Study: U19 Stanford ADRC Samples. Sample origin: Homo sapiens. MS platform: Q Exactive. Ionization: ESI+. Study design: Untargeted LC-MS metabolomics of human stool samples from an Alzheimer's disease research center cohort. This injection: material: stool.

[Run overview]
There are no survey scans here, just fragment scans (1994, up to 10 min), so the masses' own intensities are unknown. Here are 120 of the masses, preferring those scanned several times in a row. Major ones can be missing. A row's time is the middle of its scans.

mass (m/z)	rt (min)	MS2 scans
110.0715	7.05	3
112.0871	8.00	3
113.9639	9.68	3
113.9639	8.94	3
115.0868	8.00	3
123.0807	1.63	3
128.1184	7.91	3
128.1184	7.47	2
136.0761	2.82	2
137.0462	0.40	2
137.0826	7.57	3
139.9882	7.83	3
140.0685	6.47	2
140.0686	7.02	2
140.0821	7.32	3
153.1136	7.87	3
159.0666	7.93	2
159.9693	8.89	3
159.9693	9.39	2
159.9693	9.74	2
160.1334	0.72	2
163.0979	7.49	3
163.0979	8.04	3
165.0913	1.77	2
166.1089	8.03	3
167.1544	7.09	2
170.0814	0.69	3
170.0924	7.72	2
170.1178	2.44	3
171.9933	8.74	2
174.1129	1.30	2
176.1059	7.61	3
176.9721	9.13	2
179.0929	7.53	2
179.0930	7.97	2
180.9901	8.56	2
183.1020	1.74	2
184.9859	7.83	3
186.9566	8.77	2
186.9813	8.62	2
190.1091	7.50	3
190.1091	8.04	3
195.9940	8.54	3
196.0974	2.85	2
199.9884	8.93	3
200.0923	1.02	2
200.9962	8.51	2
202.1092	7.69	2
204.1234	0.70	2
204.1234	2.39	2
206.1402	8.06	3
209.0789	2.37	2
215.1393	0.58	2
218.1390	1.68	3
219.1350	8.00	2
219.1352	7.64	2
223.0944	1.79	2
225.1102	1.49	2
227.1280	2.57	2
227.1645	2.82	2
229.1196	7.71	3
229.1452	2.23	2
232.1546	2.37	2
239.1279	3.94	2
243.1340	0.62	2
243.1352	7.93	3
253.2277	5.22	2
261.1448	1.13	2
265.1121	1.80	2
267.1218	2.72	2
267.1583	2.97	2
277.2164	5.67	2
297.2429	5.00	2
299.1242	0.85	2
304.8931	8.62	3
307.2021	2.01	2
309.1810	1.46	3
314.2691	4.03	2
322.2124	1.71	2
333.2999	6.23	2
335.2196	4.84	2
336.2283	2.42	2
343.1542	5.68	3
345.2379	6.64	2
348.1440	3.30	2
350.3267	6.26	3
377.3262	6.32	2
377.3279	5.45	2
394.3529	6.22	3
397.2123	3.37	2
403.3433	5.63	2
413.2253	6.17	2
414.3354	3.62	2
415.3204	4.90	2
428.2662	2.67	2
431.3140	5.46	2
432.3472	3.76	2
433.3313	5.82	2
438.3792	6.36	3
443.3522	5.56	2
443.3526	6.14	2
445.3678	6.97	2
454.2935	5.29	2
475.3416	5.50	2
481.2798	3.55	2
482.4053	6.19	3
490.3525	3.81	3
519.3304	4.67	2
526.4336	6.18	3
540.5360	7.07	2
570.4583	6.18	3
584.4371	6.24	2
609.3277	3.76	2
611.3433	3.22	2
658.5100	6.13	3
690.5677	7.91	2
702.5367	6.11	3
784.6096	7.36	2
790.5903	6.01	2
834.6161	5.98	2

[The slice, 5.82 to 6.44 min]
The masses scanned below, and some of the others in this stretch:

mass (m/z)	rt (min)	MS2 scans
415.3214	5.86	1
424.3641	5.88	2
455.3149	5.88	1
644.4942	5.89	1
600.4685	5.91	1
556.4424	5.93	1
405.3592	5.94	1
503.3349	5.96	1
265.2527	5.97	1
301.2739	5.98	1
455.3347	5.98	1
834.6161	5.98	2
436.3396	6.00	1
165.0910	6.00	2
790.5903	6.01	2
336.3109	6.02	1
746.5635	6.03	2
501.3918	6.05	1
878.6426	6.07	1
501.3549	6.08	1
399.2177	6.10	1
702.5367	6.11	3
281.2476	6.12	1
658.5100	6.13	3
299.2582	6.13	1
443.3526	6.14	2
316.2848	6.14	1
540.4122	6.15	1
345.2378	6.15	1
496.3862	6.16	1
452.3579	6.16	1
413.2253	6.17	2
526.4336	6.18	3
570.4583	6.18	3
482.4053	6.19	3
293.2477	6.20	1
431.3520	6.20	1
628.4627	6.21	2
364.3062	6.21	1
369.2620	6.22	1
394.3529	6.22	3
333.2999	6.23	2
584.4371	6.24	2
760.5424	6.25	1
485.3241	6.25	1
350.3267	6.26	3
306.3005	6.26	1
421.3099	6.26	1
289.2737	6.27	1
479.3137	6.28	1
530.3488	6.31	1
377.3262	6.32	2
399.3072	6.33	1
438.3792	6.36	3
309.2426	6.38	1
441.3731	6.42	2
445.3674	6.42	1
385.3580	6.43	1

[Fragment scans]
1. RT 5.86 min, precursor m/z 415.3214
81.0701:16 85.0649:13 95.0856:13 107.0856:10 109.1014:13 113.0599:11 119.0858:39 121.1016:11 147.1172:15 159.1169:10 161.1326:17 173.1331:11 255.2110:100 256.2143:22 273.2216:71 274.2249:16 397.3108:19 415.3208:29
Composition C27H43O3+; not identified further. (p = 1.00).
Peaks:
- m/z 81.0701 C6H9+
- m/z 85.0649 C5H9O+
- m/z 95.0856 C7H11+
- m/z 107.0856 C8H11+
- m/z 109.1014 C8H13+
- m/z 113.0599 C6H9O2+
- m/z 119.0858 C9H11+
- m/z 121.1016 C9H13+
- m/z 147.1172 C11H15+
- m/z 159.1169 C12H15+
- m/z 161.1326 C12H17+
- m/z 173.1331 C13H17+
- m/z 255.2110 C19H27+
- m/z 273.2216 C19H29O+
- m/z 397.3108 C27H41O2+ (loss of H2O)
- m/z 415.3208 precursor

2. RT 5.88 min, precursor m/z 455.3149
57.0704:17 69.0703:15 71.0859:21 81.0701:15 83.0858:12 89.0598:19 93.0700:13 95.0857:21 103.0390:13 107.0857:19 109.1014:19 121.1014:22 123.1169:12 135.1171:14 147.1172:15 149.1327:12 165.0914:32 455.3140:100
Best ion formula, uncertain: C27H44NaO4+. This ion alone may not settle the call. (p = 0.68).
Peaks:
- m/z 57.0704 C4H9+
- m/z 69.0703 C5H9+
- m/z 71.0859 C5H11+
- m/z 81.0701 C6H9+
- m/z 83.0858 C6H11+
- m/z 93.0700 C7H9+
- m/z 95.0857 C7H11+
- m/z 103.0390 C4H7O3+
- m/z 107.0857 C8H11+
- m/z 109.1014 C8H13+
- m/z 121.1014 C9H13+
- m/z 123.1169 C9H15+
- m/z 135.1171 C10H15+
- m/z 147.1172 C11H15+
- m/z 149.1327 C11H17+
- m/z 165.0914 C10H13O2+
- m/z 455.3140 precursor

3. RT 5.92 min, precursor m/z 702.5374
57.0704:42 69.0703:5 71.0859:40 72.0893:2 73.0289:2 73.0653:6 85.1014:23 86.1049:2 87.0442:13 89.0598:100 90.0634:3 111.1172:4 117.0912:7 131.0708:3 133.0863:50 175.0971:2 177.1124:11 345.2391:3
C35H76NO12+; most likely C35H72O12 as [M+NH4]+. No structure assigned. (p = 0.96). Likely class: Organooxygen compounds.
Peaks:
- m/z 57.0704 C4H9+
- m/z 69.0703 C5H9+
- m/z 71.0859 C5H11+
- m/z 73.0653 C4H9O+
- m/z 85.1014 C6H13+
- m/z 87.0442 C4H7O2+
- m/z 89.0598 C4H9O2+
- m/z 117.0912 C6H13O2+
- m/z 133.0863 C6H13O3+
- m/z 177.1124 C8H17O4+

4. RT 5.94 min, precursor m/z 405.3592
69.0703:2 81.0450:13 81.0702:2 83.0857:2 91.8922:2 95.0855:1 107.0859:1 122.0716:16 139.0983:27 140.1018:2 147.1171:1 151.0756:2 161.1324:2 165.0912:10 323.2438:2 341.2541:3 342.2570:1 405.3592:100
Small ions: 161.1324 C12H17+, 139.0983 C6H11N4+, 122.0716 C6H8N3+, 83.0857 C6H11+, 81.0702 C6H9+, 81.0450 C4H5N2+, 69.0703 C5H9+.

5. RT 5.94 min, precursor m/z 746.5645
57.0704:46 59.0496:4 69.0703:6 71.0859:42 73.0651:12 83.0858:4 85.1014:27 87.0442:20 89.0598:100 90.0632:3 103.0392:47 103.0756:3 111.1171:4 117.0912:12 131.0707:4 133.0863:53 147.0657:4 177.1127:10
C37H80NO13+; most likely C37H76O13 as [M+NH4]+. No structure assigned. (p = 0.97). Likely class: Organooxygen compounds.
Peaks:
- m/z 57.0704 C4H9+
- m/z 59.0496 C3H7O+
- m/z 69.0703 C5H9+
- m/z 71.0859 C5H11+
- m/z 73.0651 C4H9O+
- m/z 85.1014 C6H13+
- m/z 87.0442 C4H7O2+
- m/z 89.0598 C4H9O2+
- m/z 103.0392 C4H7O3+
- m/z 117.0912 C6H13O2+
- m/z 131.0707 C6H11O3+
- m/z 133.0863 C6H13O3+
- m/z 177.1127 C8H17O4+

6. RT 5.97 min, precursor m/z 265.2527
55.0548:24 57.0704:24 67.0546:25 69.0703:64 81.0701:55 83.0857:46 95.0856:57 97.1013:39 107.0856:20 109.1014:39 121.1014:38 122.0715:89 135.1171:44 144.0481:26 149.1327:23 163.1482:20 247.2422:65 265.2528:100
Composition C18H33O+; not identified further. (p = 1.00).
Peaks:
- m/z 55.0548 C4H7+
- m/z 57.0704 C4H9+
- m/z 67.0546 C5H7+
- m/z 69.0703 C5H9+
- m/z 81.0701 C6H9+
- m/z 83.0857 C6H11+
- m/z 95.0856 C7H11+
- m/z 97.1013 C7H13+
- m/z 107.0856 C8H11+
- m/z 109.1014 C8H13+
- m/z 121.1014 C9H13+
- m/z 135.1171 C10H15+
- m/z 149.1327 C11H17+
- m/z 163.1482 C12H19+
- m/z 247.2422 C18H31+ (loss of H2O)
- m/z 265.2528 precursor

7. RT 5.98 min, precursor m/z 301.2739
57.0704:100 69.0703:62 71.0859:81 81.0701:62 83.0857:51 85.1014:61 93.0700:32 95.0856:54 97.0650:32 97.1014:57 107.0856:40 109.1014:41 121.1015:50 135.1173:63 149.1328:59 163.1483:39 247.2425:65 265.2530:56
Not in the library, but it fragments like 16-hydroxypalmitic acid (O=C(O)CCCCCCCCCCCCCCCO) offset by +28.0313 = +C2H4. (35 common, 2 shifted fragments) That gives C18H36O3 ([M+H]+). Suggests C2H4 more (chain two carbons longer, or two methyls).
Peaks:
- m/z 57.0704 C4H9+
- m/z 69.0703 C5H9+
- m/z 71.0859 C5H11+
- m/z 81.0701 C6H9+
- m/z 83.0857 C6H11+
- m/z 85.1014 C6H13+
- m/z 93.0700 C7H9+
- m/z 95.0856 C7H11+
- m/z 97.0650 C6H9O+
- m/z 97.1014 C7H13+
- m/z 107.0856 C8H11+
- m/z 109.1014 C8H13+
- m/z 121.1015 C9H13+
- m/z 135.1173 C10H15+
- m/z 149.1328 C11H17+
- m/z 163.1483 C12H19+
- m/z 247.2425 C18H31+ (loss of 3 H2O)
- m/z 265.2530 C18H33O+ (loss of 2 H2O)

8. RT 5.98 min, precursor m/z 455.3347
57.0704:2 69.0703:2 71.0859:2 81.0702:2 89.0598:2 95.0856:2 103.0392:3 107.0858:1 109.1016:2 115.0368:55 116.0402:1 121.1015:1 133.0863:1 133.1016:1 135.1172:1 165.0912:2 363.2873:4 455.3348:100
C24H48NaO6+; most likely C24H48O6 as [M+Na]+. No structure assigned. (p = 0.95).
Peaks:
- m/z 71.0859 C5H11+
- m/z 103.0392 C4H7O3+
- m/z 115.0368 C3H8NaO3+
- m/z 363.2873 C21H40NaO3+ (loss of C3H8O3)
- m/z 455.3348 precursor

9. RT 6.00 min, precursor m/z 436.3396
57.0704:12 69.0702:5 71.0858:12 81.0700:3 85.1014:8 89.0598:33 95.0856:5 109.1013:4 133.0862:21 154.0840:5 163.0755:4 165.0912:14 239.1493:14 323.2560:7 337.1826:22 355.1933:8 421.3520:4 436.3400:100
C24H47NNaO4+; most likely C24H47NO4 as [M+Na]+. No structure assigned. This ion alone may not settle the call. (p = 0.80).
Peaks:
- m/z 57.0704 C4H9+
- m/z 69.0702 C5H9+
- m/z 71.0858 C5H11+
- m/z 81.0700 C6H9+
- m/z 85.1014 C6H13+
- m/z 95.0856 C7H11+
- m/z 109.1013 C8H13+
- m/z 154.0840 C6H13NNaO2+
- m/z 163.0755 C10H11O2+
- m/z 165.0912 C10H13O2+
- m/z 323.2560 C18H36NaO3+
- m/z 436.3400 precursor

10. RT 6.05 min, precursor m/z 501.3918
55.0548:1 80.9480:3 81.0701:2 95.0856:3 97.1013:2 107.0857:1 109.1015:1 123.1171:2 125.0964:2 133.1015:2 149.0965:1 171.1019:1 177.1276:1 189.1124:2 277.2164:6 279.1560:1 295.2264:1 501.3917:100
Small ions: 171.1019 C9H15O3+, 149.0965 C10H13O+, 133.1015 C10H13+, 125.0964 C8H13O+, 123.1171 C9H15+, 109.1015 C8H13+, 107.0857 C8H11+, 97.1013 C7H13+, 95.0856 C7H11+, 81.0701 C6H9+, 55.0548 C4H7+.

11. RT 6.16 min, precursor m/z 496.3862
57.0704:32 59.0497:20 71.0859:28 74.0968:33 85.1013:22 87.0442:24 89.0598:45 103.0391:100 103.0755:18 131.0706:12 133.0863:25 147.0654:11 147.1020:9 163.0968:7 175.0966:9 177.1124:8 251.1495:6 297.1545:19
Composition C25H54NO8+; not identified further. (p = 0.99).
Peaks:
- m/z 57.0704 C4H9+
- m/z 59.0497 C3H7O+
- m/z 71.0859 C5H11+
- m/z 85.1013 C6H13+
- m/z 87.0442 C4H7O2+
- m/z 89.0598 C4H9O2+
- m/z 103.0391 C4H7O3+
- m/z 103.0755 C5H11O2+
- m/z 131.0706 C6H11O3+
- m/z 133.0863 C6H13O3+
- m/z 147.0654 C6H11O4+
- m/z 147.1020 C7H15O3+
- m/z 163.0968 C7H15O4+
- m/z 175.0966 C8H15O4+
- m/z 177.1124 C8H17O4+
- m/z 251.1495 C11H23O6+
- m/z 297.1545 C12H25O8+

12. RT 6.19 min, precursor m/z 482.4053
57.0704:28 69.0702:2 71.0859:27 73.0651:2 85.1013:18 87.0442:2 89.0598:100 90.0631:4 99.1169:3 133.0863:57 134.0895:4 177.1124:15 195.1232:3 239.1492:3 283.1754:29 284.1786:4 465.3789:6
C25H56NO7+; most likely C25H52O7 as [M+NH4]+. No structure assigned. (p = 1.00).
Peaks:
- m/z 57.0704 C4H9+
- m/z 71.0859 C5H11+
- m/z 85.1013 C6H13+
- m/z 283.1754 C12H27O7+
- m/z 465.3789 C25H53O7+ (loss of NH3)

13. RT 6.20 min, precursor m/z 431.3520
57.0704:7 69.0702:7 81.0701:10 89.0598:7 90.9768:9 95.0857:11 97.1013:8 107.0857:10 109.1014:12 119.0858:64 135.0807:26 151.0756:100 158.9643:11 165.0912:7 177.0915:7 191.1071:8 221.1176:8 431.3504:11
C28H47O3+; most likely C28H46O3 as [M+H]+. No structure assigned. (p = 0.73). Likely class: Prenol lipids.
Peaks:
- m/z 57.0704 C4H9+
- m/z 69.0702 C5H9+
- m/z 81.0701 C6H9+
- m/z 95.0857 C7H11+
- m/z 97.1013 C7H13+
- m/z 107.0857 C8H11+
- m/z 109.1014 C8H13+
- m/z 119.0858 C9H11+
- m/z 135.0807 C9H11O+
- m/z 151.0756 C9H11O2+
- m/z 165.0912 C10H13O2+
- m/z 177.0915 C11H13O2+
- m/z 191.1071 C12H15O2+
- m/z 221.1176 C13H17O3+
- m/z 431.3504 precursor

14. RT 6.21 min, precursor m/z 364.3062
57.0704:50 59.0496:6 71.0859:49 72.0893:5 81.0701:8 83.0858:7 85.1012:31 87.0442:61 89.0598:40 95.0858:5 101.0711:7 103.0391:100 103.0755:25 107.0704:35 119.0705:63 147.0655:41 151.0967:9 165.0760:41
C19H42NO5+; most likely C19H38O5 as [M+NH4]+. No structure assigned. (p = 0.96).
Possible structures for C19H38O5 [M+NH4]+ (probability):
- 2-[2-(2-tridecoxyethoxy)ethoxy]acetic acid, CCCCCCCCCCCCCOCCOCCOCC(=O)O 0.36
- something else 0.64
Peaks:
- m/z 57.0704 C4H9+
- m/z 59.0496 C3H7O+
- m/z 71.0859 C5H11+
- m/z 81.0701 C6H9+
- m/z 83.0858 C6H11+
- m/z 85.1012 C6H13+
- m/z 87.0442 C4H7O2+
- m/z 95.0858 C7H11+
- m/z 103.0391 C4H7O3+
- m/z 103.0755 C5H11O2+
- m/z 107.0704 C4H11O3+
- m/z 119.0705 C5H11O3+
- m/z 147.0655 C6H11O4+
- m/z 151.0967 C6H15O4+
- m/z 165.0760 C6H13O5+

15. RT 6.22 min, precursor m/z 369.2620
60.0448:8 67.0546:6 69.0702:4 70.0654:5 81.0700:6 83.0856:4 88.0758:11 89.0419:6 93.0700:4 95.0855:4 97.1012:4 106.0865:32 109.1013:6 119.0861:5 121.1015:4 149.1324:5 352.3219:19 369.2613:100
Elutes with scan 14, and together they fit one molecule, C19H38O5, as [M+NH4]+ there and [M+Na]+ here. Going by this scan only: Small ions: 149.1324 C11H17+, 121.1015 C9H13+, 119.0861 C9H11+, 109.1013 C8H13+, 106.0865 C4H12NO2+, 97.1012 C7H13+, 95.0855 C7H11+, 93.0700 C7H9+, 88.0758 C4H10NO+, 83.0856 C6H11+, 81.0700 C6H9+, 70.0654 C4H8N+, 69.0702 C5H9+, 67.0546 C5H7+, 60.0448 C2H6NO+.

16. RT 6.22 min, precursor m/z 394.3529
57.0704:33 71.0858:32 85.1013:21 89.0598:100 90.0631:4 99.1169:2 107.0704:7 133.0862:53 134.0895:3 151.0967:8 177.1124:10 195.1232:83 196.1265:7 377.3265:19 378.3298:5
C21H48NO5+; most likely C21H44O5 as [M+NH4]+. No structure assigned. (p = 0.99). Likely class: Organooxygen compounds.
Peaks:
- m/z 57.0704 C4H9+
- m/z 71.0858 C5H11+
- m/z 85.1013 C6H13+
- m/z 107.0704 C4H11O3+
- m/z 151.0967 C6H15O4+
- m/z 195.1232 C8H19O5+
- m/z 377.3265 C21H45O5+ (loss of NH3)

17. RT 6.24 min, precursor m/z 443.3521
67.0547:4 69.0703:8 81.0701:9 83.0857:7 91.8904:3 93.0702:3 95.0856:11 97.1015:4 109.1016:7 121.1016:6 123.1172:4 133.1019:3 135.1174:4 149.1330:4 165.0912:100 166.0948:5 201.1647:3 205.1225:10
Composition C29H47O3+; not identified further. (p = 1.00). Likely class: Prenol lipids.
Peaks:
- m/z 69.0703 C5H9+
- m/z 81.0701 C6H9+
- m/z 83.0857 C6H11+
- m/z 95.0856 C7H11+
- m/z 109.1016 C8H13+
- m/z 121.1016 C9H13+
- m/z 123.1172 C9H15+
- m/z 165.0912 C10H13O2+
- m/z 205.1225 C13H17O2+

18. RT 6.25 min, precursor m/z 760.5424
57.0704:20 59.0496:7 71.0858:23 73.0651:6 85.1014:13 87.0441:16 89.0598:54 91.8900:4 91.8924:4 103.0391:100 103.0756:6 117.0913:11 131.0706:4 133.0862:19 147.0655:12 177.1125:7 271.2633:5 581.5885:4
Tentatively CCCCCCCCCCCCCOCCOCCOCCOCCOCCOCCOCCOCCOCCOCCOCCOCC(=O)O or a related isomer (C37H74O14, [M+NH4]+). (p = 0.57). Likely class: Carboxylic acids and derivatives.
Peaks:
- m/z 57.0704 C4H9+
- m/z 59.0496 C3H7O+
- m/z 71.0858 C5H11+
- m/z 73.0651 C4H9O+
- m/z 85.1014 C6H13+
- m/z 87.0441 C4H7O2+
- m/z 89.0598 C4H9O2+
- m/z 103.0391 C4H7O3+
- m/z 103.0756 C5H11O2+
- m/z 117.0913 C6H13O2+
- m/z 133.0862 C6H13O3+
- m/z 147.0655 C6H11O4+
- m/z 177.1125 C8H17O4+
- m/z 271.2633 C17H35O2+

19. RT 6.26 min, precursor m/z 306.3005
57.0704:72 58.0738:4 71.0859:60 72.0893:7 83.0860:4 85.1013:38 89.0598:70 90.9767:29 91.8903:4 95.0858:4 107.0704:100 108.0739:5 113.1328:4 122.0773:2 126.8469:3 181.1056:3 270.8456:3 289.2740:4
C17H40NO3+; most likely C17H36O3 as [M+NH4]+. No structure assigned. (p = 0.97). Likely class: Organooxygen compounds.
Possible structures for C17H36O3 [M+NH4]+ (probability):
- 2-(2-tridecoxyethoxy)ethanol, CCCCCCCCCCCCCOCCOCCO 0.16
- something else 0.84
Peaks:
- m/z 57.0704 C4H9+
- m/z 71.0859 C5H11+
- m/z 85.1013 C6H13+
- m/z 95.0858 C7H11+
- m/z 107.0704 C4H11O3+

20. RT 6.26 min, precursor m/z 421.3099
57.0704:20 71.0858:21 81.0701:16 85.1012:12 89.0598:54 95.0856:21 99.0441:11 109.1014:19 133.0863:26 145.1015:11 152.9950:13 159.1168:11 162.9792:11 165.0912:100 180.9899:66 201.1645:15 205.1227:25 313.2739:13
Best ion formula, uncertain: C29H41O2+. (p = 0.76).
Possible structures (probability):
- CC(C)=CCCC(C)=CC=CC(C)=CC=CC1(C)CCc2c(C)c(O)c(C)c(C)c2O1 as [M+H]+ 0.19
- COc1cc(C)c(OC)c(CC=C(C)CC(O)C=C(C)CCC=C(C)C(O)CC=C(C)C)c1 as [M+H-2H2O]+ (in silico) 0.05
- CC(=CCCC(C)=CCCC1(C)CCc2c(C)c(O)c(C)c(C)c2O1)CCC=C(CO)CO as [M+H-2H2O]+ 0.03
- something else 0.73
Peaks:
- m/z 57.0704 C4H9+
- m/z 71.0858 C5H11+
- m/z 81.0701 C6H9+
- m/z 85.1012 C6H13+
- m/z 95.0856 C7H11+
- m/z 99.0441 C5H7O2+
- m/z 109.1014 C8H13+
- m/z 145.1015 C11H13+
- m/z 159.1168 C12H15+
- m/z 165.0912 C10H13O2+
- m/z 201.1645 C15H21+
- m/z 205.1227 C13H17O2+

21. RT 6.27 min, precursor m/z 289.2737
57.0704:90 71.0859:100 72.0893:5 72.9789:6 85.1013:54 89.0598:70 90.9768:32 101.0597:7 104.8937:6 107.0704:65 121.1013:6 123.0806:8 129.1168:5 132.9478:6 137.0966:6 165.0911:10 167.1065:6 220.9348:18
Appears at about the same time as scan 19, and the two masses fit one molecule, C17H36O3, as [M+NH4]+ there and [M+H]+ here. So this ion is probably C17H37O3+.
Possible structures for C17H36O3 [M+H]+ (probability):
- 2-(2-tridecoxyethoxy)ethanol, CCCCCCCCCCCCCOCCOCCO 0.27
- something else 0.73
Peaks:
- m/z 57.0704 C4H9+
- m/z 71.0859 C5H11+
- m/z 85.1013 C6H13+
- m/z 101.0597 C5H9O2+
- m/z 107.0704 C4H11O3+
- m/z 121.1013 C9H13+

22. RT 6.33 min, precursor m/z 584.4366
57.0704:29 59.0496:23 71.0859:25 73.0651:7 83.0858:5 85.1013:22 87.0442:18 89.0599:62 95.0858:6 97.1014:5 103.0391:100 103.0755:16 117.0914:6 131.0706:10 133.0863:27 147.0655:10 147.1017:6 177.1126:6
C29H62NO10+; most likely C29H58O10 as [M+NH4]+. No structure assigned. (p = 0.98). Likely class: Carboxylic acids and derivatives.
Possible structures for C29H58O10 [M+NH4]+ (probability):
- CCCCCCCCCCCCCOCCOCCOCCOCCOCCOCCOCCOCC(=O)O 0.50
- something else 0.50
Peaks:
- m/z 57.0704 C4H9+
- m/z 59.0496 C3H7O+
- m/z 71.0859 C5H11+
- m/z 73.0651 C4H9O+
- m/z 83.0858 C6H11+
- m/z 85.1013 C6H13+
- m/z 87.0442 C4H7O2+
- m/z 89.0599 C4H9O2+
- m/z 95.0858 C7H11+
- m/z 97.1014 C7H13+
- m/z 103.0391 C4H7O3+
- m/z 103.0755 C5H11O2+
- m/z 117.0914 C6H13O2+
- m/z 131.0706 C6H11O3+
- m/z 133.0863 C6H13O3+
- m/z 147.0655 C6H11O4+
- m/z 147.1017 C7H15O3+
- m/z 177.1126 C8H17O4+

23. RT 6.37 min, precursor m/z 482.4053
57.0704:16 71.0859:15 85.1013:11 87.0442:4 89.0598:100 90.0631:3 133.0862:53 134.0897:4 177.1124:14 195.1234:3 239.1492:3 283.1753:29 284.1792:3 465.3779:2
C25H56NO7+; most likely C25H52O7 as [M+NH4]+. No structure assigned. (p = 0.92). Likely class: Organooxygen compounds.
Possible structures for C25H52O7 [M+NH4]+ (probability):
- CCCCCCCCCCCCCOCCOCCOCCOCCOCCOCCO 0.21
- CCCCCCCCCCCC(C)OCCOCCOCCOCCOCCOCCO (in silico) 0.12
- CC(C)CCCCCCCCCCOCCOCCOCCOCCOCCOCCO 0.03
- something else 0.64
Peaks:
- m/z 57.0704 C4H9+
- m/z 71.0859 C5H11+
- m/z 85.1013 C6H13+
- m/z 283.1753 C12H27O7+

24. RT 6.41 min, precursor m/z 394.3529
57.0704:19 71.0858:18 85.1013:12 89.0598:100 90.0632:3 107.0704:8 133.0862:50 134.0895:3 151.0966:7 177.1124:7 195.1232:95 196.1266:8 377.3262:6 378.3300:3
C21H48NO5+; most likely C21H44O5 as [M+NH4]+. No structure assigned. (p = 0.99).
Peaks:
- m/z 57.0704 C4H9+
- m/z 71.0858 C5H11+
- m/z 85.1013 C6H13+
- m/z 107.0704 C4H11O3+
- m/z 151.0966 C6H15O4+
- m/z 195.1232 C8H19O5+
- m/z 377.3262 C21H45O5+ (loss of NH3)

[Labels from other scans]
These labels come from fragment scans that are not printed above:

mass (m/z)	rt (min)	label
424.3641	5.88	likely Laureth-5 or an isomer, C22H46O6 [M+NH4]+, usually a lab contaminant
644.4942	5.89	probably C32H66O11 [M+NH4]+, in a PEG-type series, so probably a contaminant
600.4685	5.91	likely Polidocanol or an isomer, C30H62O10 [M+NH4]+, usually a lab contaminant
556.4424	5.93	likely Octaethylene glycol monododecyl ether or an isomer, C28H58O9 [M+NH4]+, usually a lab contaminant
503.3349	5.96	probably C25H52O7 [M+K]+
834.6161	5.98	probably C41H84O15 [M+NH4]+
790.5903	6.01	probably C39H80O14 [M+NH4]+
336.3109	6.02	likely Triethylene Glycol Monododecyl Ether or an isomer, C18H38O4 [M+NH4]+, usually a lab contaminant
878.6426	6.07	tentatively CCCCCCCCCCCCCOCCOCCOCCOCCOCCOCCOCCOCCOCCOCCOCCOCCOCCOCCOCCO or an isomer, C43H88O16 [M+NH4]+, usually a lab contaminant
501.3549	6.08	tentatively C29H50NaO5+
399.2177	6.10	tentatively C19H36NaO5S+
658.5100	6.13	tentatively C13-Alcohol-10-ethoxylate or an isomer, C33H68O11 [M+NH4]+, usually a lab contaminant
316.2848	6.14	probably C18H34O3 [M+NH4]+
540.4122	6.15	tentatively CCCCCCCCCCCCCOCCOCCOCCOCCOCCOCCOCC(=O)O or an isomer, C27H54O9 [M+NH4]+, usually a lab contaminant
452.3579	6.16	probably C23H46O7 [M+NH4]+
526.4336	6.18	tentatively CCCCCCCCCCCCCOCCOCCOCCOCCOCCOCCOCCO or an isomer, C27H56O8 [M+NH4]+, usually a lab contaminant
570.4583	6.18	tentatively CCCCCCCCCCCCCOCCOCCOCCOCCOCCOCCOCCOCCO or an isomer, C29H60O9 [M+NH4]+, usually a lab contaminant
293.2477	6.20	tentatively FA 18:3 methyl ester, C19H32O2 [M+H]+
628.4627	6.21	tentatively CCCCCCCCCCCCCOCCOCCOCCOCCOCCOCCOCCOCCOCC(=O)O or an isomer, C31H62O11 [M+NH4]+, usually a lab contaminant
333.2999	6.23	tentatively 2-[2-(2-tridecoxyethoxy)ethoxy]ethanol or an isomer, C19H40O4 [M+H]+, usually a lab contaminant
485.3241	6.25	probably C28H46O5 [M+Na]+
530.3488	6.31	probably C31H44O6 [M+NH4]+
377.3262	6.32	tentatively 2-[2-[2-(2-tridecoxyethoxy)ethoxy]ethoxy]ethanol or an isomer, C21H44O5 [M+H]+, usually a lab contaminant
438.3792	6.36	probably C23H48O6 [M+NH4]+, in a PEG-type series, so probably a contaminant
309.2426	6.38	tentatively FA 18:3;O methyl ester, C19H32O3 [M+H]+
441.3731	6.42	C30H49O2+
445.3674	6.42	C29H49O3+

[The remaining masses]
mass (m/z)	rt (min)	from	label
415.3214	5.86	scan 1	C27H43O3+
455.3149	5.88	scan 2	tentatively C27H44NaO4+
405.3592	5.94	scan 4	unlabelled
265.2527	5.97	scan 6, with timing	probably [M+H-2H2O]+ of the molecule that gives 301.2739 (C18H36O3)
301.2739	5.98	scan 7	probably C18H36O3 [M+H]+
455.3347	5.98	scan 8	probably C24H48O6 [M+Na]+
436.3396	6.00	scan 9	probably C24H47NO4 [M+Na]+
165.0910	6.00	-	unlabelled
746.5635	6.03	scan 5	probably C37H76O13 [M+NH4]+
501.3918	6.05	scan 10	unlabelled
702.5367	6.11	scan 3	probably C35H72O12 [M+NH4]+
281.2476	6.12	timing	probably [M+H-H2O]+ of the molecule that gives 316.2848 (C18H34O3)
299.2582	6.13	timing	probably [M+H]+ of the molecule that gives 316.2848 (C18H34O3)
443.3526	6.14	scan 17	C29H47O3+
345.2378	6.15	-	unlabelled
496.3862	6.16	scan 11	C25H54NO8+, in a PEG-type series, so probably a contaminant
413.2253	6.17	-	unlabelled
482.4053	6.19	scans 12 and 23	probably C25H52O7 [M+NH4]+, in a PEG-type series, so probably a contaminant
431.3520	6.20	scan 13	probably C28H46O3 [M+H]+
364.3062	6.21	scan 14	probably C19H38O5 [M+NH4]+
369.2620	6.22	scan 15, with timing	probably [M+Na]+ of the molecule that gives 364.3062 (C19H38O5)
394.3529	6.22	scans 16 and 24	probably C21H44O5 [M+NH4]+, in a PEG-type series, so probably a contaminant
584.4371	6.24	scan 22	probably C29H58O10 [M+NH4]+, in a PEG-type series, so probably a contaminant
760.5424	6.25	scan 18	tentatively CCCCCCCCCCCCCOCCOCCOCCOCCOCCOCCOCCOCCOCCOCCOCCOCC(=O)O or an isomer, C37H74O14 [M+NH4]+, usually a lab contaminant
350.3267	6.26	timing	probably [M+NH4]+ of the molecule that gives 333.2999 (tentatively 2-[2-(2-tridecoxyethoxy)ethoxy]ethanol or an isomer), usually a lab contaminant
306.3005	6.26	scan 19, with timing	probably [M+NH4]+ of the molecule that gives 289.2737 (C17H36O3)
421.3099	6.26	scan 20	tentatively C29H41O2+
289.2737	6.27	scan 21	probably C17H36O3 [M+H]+
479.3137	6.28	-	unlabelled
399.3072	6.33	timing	probably [M+Na]+ of the molecule that gives 377.3262 (C21H44O5), usually a lab contaminant
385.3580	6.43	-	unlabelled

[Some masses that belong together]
- At 5.98 min, 2 masses probably come from one molecule, C18H36O3: 301.2739 [M+H]+ and 265.2527 [M+H-2H2O]+.
- At 6.14 min, 3 masses probably come from one molecule, C18H34O3: 316.2848 [M+NH4]+, 299.2582 [M+H]+ and 281.2476 [M+H-H2O]+.
- At 6.21 min, 2 masses probably come from one molecule, C19H38O5: 364.3062 [M+NH4]+ and 369.2620 [M+Na]+.
- At 6.23 min, 2 masses probably come from one molecule, tentatively 2-[2-(2-tridecoxyethoxy)ethoxy]ethanol or an isomer (C19H40O4), usually a lab contaminant: 333.2999 [M+H]+ and 350.3267 [M+NH4]+.
- At 6.27 min, 2 masses probably come from one molecule, C17H36O3: 289.2737 [M+H]+ and 306.3005 [M+NH4]+.
- At 6.32 min, 2 masses probably come from one molecule, tentatively 2-[2-[2-(2-tridecoxyethoxy)ethoxy]ethoxy]ethanol or an isomer (C21H44O5), usually a lab contaminant: 377.3262 [M+H]+ and 399.3072 [M+Na]+.